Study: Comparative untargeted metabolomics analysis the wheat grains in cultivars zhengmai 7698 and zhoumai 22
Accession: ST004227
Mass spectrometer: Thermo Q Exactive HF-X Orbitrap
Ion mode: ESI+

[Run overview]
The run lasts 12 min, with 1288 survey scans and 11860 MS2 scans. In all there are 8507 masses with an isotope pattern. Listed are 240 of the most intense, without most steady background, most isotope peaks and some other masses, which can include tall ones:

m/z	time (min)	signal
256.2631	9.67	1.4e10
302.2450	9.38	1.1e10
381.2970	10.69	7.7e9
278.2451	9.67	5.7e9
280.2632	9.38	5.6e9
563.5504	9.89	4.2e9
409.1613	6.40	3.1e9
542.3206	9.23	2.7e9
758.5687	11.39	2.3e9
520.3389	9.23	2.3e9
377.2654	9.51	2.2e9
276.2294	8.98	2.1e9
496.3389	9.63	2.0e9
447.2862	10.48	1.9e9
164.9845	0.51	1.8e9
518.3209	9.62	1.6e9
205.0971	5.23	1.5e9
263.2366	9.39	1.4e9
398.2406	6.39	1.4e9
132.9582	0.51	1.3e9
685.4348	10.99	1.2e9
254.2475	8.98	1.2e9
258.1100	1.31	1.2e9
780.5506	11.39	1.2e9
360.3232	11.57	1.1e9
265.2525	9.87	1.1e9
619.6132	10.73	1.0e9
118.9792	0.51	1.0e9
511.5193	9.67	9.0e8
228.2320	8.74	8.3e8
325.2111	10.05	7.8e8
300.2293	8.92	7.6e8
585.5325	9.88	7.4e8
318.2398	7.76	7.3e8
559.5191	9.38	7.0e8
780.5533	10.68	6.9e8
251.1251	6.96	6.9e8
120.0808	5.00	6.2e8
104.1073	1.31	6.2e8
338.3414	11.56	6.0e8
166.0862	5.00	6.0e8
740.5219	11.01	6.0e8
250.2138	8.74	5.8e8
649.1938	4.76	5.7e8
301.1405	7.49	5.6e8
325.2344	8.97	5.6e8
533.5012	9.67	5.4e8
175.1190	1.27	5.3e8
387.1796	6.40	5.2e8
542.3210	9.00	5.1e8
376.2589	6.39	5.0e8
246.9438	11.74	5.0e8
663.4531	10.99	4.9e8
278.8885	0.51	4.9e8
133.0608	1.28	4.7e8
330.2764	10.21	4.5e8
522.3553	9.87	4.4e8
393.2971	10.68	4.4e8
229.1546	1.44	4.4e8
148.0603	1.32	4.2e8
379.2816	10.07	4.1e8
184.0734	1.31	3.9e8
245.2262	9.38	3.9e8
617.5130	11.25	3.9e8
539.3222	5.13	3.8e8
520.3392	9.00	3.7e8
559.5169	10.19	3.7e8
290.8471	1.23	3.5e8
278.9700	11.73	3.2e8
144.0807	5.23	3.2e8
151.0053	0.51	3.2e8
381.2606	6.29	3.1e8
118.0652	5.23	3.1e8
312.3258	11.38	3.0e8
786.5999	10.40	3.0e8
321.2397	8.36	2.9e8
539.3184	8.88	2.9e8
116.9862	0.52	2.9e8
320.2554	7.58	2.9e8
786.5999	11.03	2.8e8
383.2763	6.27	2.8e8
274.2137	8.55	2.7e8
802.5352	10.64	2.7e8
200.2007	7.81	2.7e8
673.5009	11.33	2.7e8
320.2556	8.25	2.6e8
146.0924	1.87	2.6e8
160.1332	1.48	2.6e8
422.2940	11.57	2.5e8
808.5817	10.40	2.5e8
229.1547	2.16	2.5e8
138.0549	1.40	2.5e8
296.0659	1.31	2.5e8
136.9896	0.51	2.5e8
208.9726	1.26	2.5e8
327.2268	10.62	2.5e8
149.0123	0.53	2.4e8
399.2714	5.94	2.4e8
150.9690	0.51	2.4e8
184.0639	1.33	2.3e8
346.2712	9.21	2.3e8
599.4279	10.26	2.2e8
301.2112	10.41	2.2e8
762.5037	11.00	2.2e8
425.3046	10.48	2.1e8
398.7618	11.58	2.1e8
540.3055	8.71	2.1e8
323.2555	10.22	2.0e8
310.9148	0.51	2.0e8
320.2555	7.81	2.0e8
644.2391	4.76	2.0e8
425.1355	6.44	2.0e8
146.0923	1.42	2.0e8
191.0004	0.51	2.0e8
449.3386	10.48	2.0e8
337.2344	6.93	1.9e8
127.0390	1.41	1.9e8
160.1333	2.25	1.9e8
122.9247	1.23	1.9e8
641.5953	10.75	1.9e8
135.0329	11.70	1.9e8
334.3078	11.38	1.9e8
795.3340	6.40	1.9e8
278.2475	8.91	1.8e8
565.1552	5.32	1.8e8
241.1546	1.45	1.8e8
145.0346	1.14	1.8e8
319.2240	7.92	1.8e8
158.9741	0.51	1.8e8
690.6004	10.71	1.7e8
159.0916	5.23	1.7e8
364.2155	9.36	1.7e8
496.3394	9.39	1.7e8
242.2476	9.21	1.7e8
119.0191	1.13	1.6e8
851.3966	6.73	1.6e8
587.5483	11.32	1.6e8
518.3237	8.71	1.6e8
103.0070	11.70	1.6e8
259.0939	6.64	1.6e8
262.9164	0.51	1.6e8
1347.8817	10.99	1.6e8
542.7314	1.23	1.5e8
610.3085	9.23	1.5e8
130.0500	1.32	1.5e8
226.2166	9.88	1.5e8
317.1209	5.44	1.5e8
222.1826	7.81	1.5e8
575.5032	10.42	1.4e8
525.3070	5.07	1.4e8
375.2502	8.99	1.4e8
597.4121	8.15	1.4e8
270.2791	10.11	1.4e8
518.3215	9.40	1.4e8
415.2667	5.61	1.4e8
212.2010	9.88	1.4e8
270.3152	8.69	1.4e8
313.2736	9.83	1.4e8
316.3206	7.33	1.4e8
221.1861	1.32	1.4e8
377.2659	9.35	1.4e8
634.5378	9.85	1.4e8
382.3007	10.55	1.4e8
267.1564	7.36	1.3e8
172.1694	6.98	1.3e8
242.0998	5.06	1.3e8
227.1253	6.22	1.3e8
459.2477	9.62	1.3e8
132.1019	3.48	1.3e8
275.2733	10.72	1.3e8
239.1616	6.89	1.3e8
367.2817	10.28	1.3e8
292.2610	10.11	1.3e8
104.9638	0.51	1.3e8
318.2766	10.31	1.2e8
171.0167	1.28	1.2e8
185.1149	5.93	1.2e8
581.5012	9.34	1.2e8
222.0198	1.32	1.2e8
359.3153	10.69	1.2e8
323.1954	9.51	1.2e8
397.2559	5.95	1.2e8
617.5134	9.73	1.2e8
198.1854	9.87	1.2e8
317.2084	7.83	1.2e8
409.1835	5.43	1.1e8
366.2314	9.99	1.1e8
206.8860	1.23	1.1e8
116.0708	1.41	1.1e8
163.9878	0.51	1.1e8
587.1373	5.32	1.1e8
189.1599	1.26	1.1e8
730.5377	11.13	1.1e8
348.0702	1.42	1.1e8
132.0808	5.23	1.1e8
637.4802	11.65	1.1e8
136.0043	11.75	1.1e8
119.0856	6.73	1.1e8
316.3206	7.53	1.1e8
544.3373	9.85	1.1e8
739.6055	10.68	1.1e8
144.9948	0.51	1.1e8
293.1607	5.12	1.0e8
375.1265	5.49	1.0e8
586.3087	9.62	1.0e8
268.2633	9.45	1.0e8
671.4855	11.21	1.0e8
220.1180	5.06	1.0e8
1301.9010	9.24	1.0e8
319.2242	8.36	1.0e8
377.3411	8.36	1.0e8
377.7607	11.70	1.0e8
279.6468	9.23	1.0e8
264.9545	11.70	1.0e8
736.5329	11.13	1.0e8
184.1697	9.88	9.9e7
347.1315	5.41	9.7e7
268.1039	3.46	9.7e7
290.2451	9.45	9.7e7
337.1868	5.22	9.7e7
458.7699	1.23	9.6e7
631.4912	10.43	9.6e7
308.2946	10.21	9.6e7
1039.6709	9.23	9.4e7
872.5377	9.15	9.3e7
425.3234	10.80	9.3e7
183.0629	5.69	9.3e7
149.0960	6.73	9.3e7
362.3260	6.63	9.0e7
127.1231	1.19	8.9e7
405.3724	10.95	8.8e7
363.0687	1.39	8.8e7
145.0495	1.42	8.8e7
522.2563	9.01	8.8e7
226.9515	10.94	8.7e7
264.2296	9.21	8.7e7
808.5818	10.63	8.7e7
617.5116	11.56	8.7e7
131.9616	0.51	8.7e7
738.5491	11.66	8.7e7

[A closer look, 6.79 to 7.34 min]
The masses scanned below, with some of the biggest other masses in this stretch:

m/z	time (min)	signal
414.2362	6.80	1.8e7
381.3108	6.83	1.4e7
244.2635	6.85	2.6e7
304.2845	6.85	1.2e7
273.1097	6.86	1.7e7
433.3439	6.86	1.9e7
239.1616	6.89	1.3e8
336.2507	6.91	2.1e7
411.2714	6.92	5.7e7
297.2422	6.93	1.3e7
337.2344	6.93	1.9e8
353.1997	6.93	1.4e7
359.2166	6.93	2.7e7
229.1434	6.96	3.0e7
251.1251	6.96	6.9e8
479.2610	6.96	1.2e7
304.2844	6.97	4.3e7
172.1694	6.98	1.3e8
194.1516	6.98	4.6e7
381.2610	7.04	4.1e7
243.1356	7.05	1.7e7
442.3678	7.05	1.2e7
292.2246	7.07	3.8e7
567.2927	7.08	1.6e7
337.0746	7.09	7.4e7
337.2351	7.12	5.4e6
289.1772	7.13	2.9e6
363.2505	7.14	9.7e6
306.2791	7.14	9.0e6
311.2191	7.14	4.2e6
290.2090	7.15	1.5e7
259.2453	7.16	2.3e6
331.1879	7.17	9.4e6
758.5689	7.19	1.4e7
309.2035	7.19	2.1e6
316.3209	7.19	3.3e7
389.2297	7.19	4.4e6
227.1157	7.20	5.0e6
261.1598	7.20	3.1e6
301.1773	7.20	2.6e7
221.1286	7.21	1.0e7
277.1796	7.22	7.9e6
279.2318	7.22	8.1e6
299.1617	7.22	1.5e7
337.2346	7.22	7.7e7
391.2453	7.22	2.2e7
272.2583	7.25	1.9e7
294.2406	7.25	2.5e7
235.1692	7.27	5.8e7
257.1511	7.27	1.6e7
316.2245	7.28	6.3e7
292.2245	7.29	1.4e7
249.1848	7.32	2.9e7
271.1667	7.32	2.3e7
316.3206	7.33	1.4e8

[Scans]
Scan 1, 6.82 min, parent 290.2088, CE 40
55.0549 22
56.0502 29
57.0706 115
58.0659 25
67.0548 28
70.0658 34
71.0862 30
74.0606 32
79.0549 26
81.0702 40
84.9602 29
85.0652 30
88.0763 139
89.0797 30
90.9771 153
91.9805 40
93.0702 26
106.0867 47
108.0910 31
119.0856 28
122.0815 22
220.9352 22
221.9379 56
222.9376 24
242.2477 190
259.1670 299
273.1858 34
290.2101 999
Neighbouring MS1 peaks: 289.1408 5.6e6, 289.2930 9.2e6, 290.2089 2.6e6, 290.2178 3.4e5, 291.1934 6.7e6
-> Losses from the precursor: CH5N to 259.1670. Fragments with one fitting formula: 122.0815 C4H12NO3+, 106.0867 C4H12NO2+, 93.0702 C7H9+, 88.0763 C4H10NO+, 85.0652 C5H9O+, 81.0702 C6H9+, 79.0549 C6H7+, 74.0606 C3H8NO+, 71.0862 C5H11+, 70.0658 C4H8N+, 67.0548 C5H7+, 58.0659 C3H8N+, 57.0706 C4H9+, 56.0502 C3H6N+, 55.0549 C4H7+. Formula: undetermined. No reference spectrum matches. The spectrum may be mixed.

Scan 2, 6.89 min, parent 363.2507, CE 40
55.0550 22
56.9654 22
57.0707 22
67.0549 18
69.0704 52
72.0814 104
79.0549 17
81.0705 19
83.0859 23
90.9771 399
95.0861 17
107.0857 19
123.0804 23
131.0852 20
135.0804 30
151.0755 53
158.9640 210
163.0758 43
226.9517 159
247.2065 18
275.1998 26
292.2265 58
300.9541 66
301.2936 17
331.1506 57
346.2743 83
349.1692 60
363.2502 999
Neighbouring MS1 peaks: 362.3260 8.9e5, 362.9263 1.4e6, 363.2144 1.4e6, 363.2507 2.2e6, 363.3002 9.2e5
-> Composition C20H36NaO4+; not identified further. Another ion of the same compound would help confirm this. The spectrum may be mixed.

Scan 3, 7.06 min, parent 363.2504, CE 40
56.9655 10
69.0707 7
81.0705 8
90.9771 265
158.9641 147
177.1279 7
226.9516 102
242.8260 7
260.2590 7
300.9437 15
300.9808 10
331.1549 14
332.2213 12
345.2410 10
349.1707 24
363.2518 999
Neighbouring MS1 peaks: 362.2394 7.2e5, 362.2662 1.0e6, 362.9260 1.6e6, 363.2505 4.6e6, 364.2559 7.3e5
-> Composition C20H36NaO4+; not identified further. Another ion of the same compound would help confirm this.

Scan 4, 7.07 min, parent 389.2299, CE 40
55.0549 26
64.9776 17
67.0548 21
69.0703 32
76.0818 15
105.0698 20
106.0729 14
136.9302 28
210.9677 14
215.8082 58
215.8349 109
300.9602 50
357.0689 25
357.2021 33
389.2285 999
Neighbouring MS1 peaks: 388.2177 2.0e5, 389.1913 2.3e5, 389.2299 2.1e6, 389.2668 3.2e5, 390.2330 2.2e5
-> Fragments with one fitting formula: 105.0698 C8H9+, 69.0703 C5H9+, 67.0548 C5H7+, 55.0549 C4H7+. Formula: undetermined. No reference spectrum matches.

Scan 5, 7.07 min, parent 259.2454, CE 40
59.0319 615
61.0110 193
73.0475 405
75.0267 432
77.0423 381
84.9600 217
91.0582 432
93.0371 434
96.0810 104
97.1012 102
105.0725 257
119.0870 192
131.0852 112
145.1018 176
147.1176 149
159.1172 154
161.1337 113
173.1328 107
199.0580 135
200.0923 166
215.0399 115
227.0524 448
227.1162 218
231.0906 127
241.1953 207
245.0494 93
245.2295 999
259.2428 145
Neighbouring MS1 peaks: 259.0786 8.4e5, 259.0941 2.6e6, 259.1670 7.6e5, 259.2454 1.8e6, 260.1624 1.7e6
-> Formula: undetermined. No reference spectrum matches. The spectrum may be mixed.

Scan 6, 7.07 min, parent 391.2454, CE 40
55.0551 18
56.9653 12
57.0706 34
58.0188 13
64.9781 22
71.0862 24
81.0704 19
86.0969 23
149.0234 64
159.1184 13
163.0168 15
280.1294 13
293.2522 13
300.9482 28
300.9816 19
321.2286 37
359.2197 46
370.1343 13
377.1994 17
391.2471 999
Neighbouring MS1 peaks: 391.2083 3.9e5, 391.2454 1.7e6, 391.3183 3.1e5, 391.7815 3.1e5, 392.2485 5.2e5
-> Losses from the precursor: CH4O to 359.2197. Fragments with one fitting formula: 86.0969 C5H12N+, 81.0704 C6H9+, 71.0862 C5H11+, 57.0706 C4H9+, 55.0551 C4H7+. Possible markers: 86.0969 (leucine or isoleucine immonium). Formula: undetermined. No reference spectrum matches.

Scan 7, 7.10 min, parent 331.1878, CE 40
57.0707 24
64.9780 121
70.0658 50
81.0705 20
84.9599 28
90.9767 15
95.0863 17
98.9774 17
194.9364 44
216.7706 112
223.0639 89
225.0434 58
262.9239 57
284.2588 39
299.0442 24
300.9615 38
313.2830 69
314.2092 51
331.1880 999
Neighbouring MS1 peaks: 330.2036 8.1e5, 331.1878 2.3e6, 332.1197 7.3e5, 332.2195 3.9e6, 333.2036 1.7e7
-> Fragments with one fitting formula: 95.0863 C7H11+, 81.0705 C6H9+, 70.0658 C4H8N+, 57.0707 C4H9+. Possible markers: 70.0658 (proline immonium). Formula: undetermined. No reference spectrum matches.

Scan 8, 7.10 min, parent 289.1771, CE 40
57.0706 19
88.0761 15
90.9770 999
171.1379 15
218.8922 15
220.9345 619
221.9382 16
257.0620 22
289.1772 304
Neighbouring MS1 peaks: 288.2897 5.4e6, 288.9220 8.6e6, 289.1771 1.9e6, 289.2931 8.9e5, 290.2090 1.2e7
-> Tentative composition C16H26NaO3+. Another ion of the same compound would help confirm this. Some main peaks are unassigned, so the spectrum may be mixed. The spectrum may be mixed.

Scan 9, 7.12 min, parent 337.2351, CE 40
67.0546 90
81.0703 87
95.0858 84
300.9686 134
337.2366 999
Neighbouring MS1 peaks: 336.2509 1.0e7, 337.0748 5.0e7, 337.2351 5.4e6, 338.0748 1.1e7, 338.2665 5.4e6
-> Composition C18H34NaO4+; not identified further. Another ion of the same compound would help confirm this. (p = 0.97) The spectrum may be mixed.
Fragment ions:
67.0546 C5H7+
81.0703 C6H9+
95.0858 C7H11+
337.2366 C18H34NaO4+ (precursor)

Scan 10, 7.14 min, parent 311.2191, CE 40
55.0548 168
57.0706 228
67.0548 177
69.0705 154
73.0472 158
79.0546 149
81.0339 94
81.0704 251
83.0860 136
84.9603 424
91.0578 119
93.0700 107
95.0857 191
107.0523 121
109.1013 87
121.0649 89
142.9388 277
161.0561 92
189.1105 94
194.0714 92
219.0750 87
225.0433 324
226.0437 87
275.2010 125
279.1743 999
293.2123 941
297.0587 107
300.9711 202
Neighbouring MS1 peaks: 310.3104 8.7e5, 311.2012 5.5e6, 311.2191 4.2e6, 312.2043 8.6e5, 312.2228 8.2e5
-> Fragments with one fitting formula: 109.1013 C8H13+, 95.0857 C7H11+, 93.0700 C7H9+, 83.0860 C6H11+, 81.0704 C6H9+, 81.0339 C5H5O+, 79.0546 C6H7+, 69.0705 C5H9+, 67.0548 C5H7+, 57.0706 C4H9+, 55.0548 C4H7+. Formula: undetermined. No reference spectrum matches. The spectrum may be mixed.

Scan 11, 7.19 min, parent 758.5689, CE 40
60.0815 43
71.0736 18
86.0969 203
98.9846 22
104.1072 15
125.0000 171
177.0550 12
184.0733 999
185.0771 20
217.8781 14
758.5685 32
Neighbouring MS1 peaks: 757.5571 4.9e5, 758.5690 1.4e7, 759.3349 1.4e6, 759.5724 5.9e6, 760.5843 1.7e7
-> Lipid: PC 34:2 (C42H80NO8P, [M+H]+). Only the total of carbons and double bonds is known.
Fragment ions:
60.0815 C3H10N+
86.0969 C5H12N+
125.0000 C2H6O4P+
184.0733 C5H15NO4P+
758.5685 C42H81NO8P+ (precursor)

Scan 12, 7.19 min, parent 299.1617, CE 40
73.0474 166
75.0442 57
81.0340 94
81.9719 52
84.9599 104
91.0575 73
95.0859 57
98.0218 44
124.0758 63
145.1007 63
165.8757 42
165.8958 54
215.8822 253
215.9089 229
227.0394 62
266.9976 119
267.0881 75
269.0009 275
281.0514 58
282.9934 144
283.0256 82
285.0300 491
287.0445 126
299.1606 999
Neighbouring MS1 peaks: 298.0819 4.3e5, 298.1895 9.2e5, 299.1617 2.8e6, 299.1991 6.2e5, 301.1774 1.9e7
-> Fragments with one fitting formula: 95.0859 C7H11+, 81.0340 C5H5O+, 75.0442 C3H7O2+. Formula: undetermined. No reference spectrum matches.

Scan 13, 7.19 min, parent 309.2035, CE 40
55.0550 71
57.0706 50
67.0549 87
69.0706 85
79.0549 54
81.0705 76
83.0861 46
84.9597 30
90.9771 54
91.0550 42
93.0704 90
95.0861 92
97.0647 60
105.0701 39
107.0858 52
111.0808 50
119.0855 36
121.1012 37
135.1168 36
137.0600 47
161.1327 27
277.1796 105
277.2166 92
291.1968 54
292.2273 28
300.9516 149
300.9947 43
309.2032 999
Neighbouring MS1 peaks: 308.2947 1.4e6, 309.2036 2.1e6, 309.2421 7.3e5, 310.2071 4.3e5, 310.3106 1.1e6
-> Tentative composition C16H30NaO4+. This spectrum alone may not be enough to confirm it. (p = 0.82).
Possible structures for C16H30O4 [M+Na]+ (probability):
2,2,4-Trimethyl-1,3-pentadienol diisobutyrate, CC(C)C(=O)OCC(C)(C)C(OC(=O)C(C)C)C(C)C 0.43
(3-butanoyloxy-2,2,4-trimethylpentyl) butanoate, CCCC(=O)OCC(C)(C)C(OC(=O)CCC)C(C)C 0.04
2,4,4-trimethylpentane-1,3-diyl bis(2-methylpropanoate), CC(C)C(=O)OCC(C)C(OC(=O)C(C)C)C(C)(C)C 0.04
other 0.49
Fragment ions:
55.0550 C4H7+
57.0706 C4H9+
67.0549 C5H7+
69.0706 C5H9+
79.0549 C6H7+
81.0705 C6H9+
83.0861 C6H11+
91.0550 C7H7+
93.0704 C7H9+
95.0861 C7H11+
97.0647 C6H9O+
105.0701 C8H9+
107.0858 C8H11+
111.0808 C7H11O+
119.0855 C9H11+
121.1012 C9H13+
135.1168 C10H15+
137.0600 C8H9O2+
161.1327 C12H17+
309.2032 C16H30NaO4+ (precursor)

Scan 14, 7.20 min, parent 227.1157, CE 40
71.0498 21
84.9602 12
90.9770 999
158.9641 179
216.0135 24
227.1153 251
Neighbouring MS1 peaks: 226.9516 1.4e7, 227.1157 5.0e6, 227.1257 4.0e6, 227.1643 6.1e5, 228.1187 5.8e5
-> Composition C12H16N2NaO+; not identified further. Another ion of the same compound would help confirm this. Some main peaks are unassigned, so the spectrum may be mixed. The spectrum may be mixed.

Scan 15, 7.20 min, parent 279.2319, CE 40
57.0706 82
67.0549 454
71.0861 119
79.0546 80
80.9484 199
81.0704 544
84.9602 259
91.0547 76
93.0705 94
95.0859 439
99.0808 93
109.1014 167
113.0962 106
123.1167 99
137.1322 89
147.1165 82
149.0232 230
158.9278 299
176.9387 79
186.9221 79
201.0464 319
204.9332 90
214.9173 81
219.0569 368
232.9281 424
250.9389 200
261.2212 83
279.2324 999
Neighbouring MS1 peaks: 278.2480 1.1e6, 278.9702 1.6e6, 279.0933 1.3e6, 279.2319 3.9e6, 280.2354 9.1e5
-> Composition C18H31O2+; not identified further. (p = 1.00).
Fragment ions:
57.0706 C4H9+
67.0549 C5H7+
71.0861 C5H11+
79.0546 C6H7+
81.0704 C6H9+
91.0547 C7H7+
93.0705 C7H9+
95.0859 C7H11+
99.0808 C6H11O+
109.1014 C8H13+
113.0962 C7H13O+
123.1167 C9H15+
137.1322 C10H17+
147.1165 C11H15+
261.2212 C18H29O+ (H2O lost)
279.2324 C18H31O2+ (precursor)

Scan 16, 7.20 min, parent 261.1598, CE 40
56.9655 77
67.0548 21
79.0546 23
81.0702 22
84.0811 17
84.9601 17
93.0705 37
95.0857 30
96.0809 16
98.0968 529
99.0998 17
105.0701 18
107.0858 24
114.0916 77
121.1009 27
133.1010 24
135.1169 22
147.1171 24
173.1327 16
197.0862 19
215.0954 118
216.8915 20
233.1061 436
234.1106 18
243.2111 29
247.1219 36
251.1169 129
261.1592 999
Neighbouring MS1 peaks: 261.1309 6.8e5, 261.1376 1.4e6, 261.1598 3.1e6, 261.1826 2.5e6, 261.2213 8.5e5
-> Tentative composition C15H21N2O2+. (p = 0.80) The spectrum may be mixed.
Fragment ions:
79.0546 C6H7+
81.0702 C6H9+
93.0705 C7H9+
95.0857 C7H11+
98.0968 C6H12N+
107.0858 C8H11+
114.0916 C6H12NO+
121.1009 C9H13+
133.1010 C10H13+
135.1169 C10H15+
147.1171 C11H15+
215.0954 C13H13NO2+•
261.1592 C15H21N2O2+ (precursor)

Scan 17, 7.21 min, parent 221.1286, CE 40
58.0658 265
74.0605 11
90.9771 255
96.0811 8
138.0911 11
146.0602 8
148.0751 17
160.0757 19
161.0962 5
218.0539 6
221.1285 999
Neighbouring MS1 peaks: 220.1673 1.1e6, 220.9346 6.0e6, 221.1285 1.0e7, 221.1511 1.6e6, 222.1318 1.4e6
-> Tentatively O=c1cccc2n1CC1CC2CN(CO)C1 (C12H16N2O2, [M+H]+). (p = 0.52).
Possible structures for C12H16N2O2 [M+H]+ (probability):
O=c1cccc2n1CC1CC2CN(CO)C1 0.52
CN1CC2CC(C1)C(O)n1c2cccc1=O 0.06
other 0.42
Fragment ions:
58.0658 C3H8N+
74.0605 C3H8NO+
138.0911 C8H12NO+ (C4H5NO lost)
148.0751 C9H10NO+ (C3H7NO lost)
160.0757 C10H10NO+ (C2H7NO lost)
221.1285 C12H17N2O2+ (precursor)

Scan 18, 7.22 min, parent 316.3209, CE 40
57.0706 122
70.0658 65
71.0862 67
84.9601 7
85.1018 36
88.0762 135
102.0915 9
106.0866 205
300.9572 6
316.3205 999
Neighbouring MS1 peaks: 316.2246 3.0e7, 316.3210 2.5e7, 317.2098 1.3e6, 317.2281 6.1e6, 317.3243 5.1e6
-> Composition C19H42NO2+; not identified further. (p = 1.00).
Fragment ions:
57.0706 C4H9+
71.0862 C5H11+
85.1018 C6H13+
316.3205 C19H42NO2+ (precursor)

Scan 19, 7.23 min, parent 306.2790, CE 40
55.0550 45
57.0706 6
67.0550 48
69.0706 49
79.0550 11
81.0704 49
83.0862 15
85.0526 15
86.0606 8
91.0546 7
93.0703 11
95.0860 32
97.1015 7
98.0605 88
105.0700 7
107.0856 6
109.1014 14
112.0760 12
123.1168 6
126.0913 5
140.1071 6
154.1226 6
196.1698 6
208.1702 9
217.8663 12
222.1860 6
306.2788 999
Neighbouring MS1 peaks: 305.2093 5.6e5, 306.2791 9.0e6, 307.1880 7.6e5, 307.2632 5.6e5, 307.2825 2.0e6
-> Ion C20H36NO+, likely [M+H]+ of C20H35NO; structure open. (p = 0.73).
Fragment ions:
55.0550 C4H7+
57.0706 C4H9+
67.0550 C5H7+
69.0706 C5H9+
79.0550 C6H7+
81.0704 C6H9+
83.0862 C6H11+
86.0606 C4H8NO+
91.0546 C7H7+
93.0703 C7H9+
95.0860 C7H11+
97.1015 C7H13+
98.0605 C5H8NO+
105.0700 C8H9+
107.0856 C8H11+
109.1014 C8H13+
112.0760 C6H10NO+
123.1168 C9H15+
126.0913 C7H12NO+
140.1071 C8H14NO+
154.1226 C9H16NO+
196.1698 C12H22NO+
208.1702 C13H22NO+ (C7H14 lost)
222.1860 C14H24NO+ (C6H12 lost)
306.2788 C20H36NO+ (precursor)

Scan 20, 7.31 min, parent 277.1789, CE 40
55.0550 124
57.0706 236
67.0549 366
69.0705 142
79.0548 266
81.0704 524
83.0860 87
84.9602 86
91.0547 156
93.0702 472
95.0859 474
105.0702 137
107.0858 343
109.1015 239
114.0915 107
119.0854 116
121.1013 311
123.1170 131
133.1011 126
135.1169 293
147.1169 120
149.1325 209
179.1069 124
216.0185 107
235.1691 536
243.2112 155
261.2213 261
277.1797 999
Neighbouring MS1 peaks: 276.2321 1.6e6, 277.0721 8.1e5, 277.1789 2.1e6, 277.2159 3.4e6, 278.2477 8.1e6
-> Composition C17H25O3+; not identified further. (p = 1.00).
Fragment ions:
55.0550 C4H7+
57.0706 C4H9+
67.0549 C5H7+
69.0705 C5H9+
79.0548 C6H7+
81.0704 C6H9+
83.0860 C6H11+
91.0547 C7H7+
93.0702 C7H9+
95.0859 C7H11+
105.0702 C8H9+
107.0858 C8H11+
109.1015 C8H13+
119.0854 C9H11+
121.1013 C9H13+
123.1170 C9H15+
133.1011 C10H13+
135.1169 C10H15+
147.1169 C11H15+
149.1325 C11H17+
179.1069 C11H15O2+ (C6H10O lost)
235.1691 C15H23O2+ (C2H2O lost)
277.1797 C17H25O3+ (precursor)

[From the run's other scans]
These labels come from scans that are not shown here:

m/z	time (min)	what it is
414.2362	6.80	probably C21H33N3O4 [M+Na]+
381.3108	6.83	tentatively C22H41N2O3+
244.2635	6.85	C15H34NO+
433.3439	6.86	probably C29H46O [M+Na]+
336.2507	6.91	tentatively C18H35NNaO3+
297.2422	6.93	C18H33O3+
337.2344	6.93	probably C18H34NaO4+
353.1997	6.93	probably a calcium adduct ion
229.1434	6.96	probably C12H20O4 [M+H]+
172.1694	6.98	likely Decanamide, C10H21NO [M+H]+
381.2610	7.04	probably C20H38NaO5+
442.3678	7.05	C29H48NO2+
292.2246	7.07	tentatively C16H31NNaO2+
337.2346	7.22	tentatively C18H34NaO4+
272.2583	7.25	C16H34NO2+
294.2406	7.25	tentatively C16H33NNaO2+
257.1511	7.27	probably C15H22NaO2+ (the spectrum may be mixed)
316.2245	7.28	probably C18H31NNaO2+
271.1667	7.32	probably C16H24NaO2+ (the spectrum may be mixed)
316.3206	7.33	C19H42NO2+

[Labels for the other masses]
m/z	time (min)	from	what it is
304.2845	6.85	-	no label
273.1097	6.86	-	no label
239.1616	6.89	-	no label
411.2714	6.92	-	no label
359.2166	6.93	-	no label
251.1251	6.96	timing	probably [M+Na]+ of the molecule that gives 229.1434 (C12H20O4)
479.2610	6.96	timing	probably [2M+Na]+ of the molecule that gives 229.1434 (C12H20O4)
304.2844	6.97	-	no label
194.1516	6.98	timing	probably [M+Na]+ of the molecule that gives 172.1694 (likely Decanamide)
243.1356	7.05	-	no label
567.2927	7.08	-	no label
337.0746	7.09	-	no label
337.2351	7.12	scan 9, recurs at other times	probably C18H34NaO4+ (the spectrum may be mixed) (perhaps background, or a peak's tail)
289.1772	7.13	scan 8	tentatively C16H26NaO3+ (the spectrum may be mixed)
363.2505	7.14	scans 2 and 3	probably C20H36NaO4+ (the spectrum may be mixed)
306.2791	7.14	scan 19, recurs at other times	probably C20H35NO [M+H]+ (perhaps background, or a peak's tail)
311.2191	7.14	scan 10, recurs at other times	no label (perhaps background, or a peak's tail)
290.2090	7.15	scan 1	no label
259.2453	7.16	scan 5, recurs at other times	no label (perhaps background, or a peak's tail)
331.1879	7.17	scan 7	no label
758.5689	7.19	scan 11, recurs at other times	PC 34:2, C42H80NO8P [M+H]+ (perhaps background, or a peak's tail)
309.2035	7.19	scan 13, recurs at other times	tentatively C16H30NaO4+ (perhaps background, or a peak's tail)
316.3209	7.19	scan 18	C19H42NO2+
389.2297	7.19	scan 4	no label
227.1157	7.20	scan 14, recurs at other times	probably C12H16N2NaO+ (the spectrum may be mixed) (perhaps background, or a peak's tail)
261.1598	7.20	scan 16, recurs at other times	tentatively C15H21N2O2+ (the spectrum may be mixed) (perhaps background, or a peak's tail)
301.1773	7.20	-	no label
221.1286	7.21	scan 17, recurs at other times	tentatively O=c1cccc2n1CC1CC2CN(CO)C1, C12H16N2O2 [M+H]+ (perhaps background, or a peak's tail)
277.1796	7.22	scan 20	C17H25O3+
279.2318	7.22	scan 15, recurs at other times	C18H31O2+ (perhaps background, or a peak's tail)
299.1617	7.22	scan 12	no label
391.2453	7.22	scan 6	no label
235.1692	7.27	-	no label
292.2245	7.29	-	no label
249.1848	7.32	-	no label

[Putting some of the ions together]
- At 6.96 min, 3 masses probably come from one molecule, C12H20O4: 229.1434 [M+H]+, 251.1251 [M+Na]+ and 479.2610 [2M+Na]+.
- At 6.98 min, 2 masses probably come from one molecule, likely Decanamide (C10H21NO): 172.1694 [M+H]+ and 194.1516 [M+Na]+.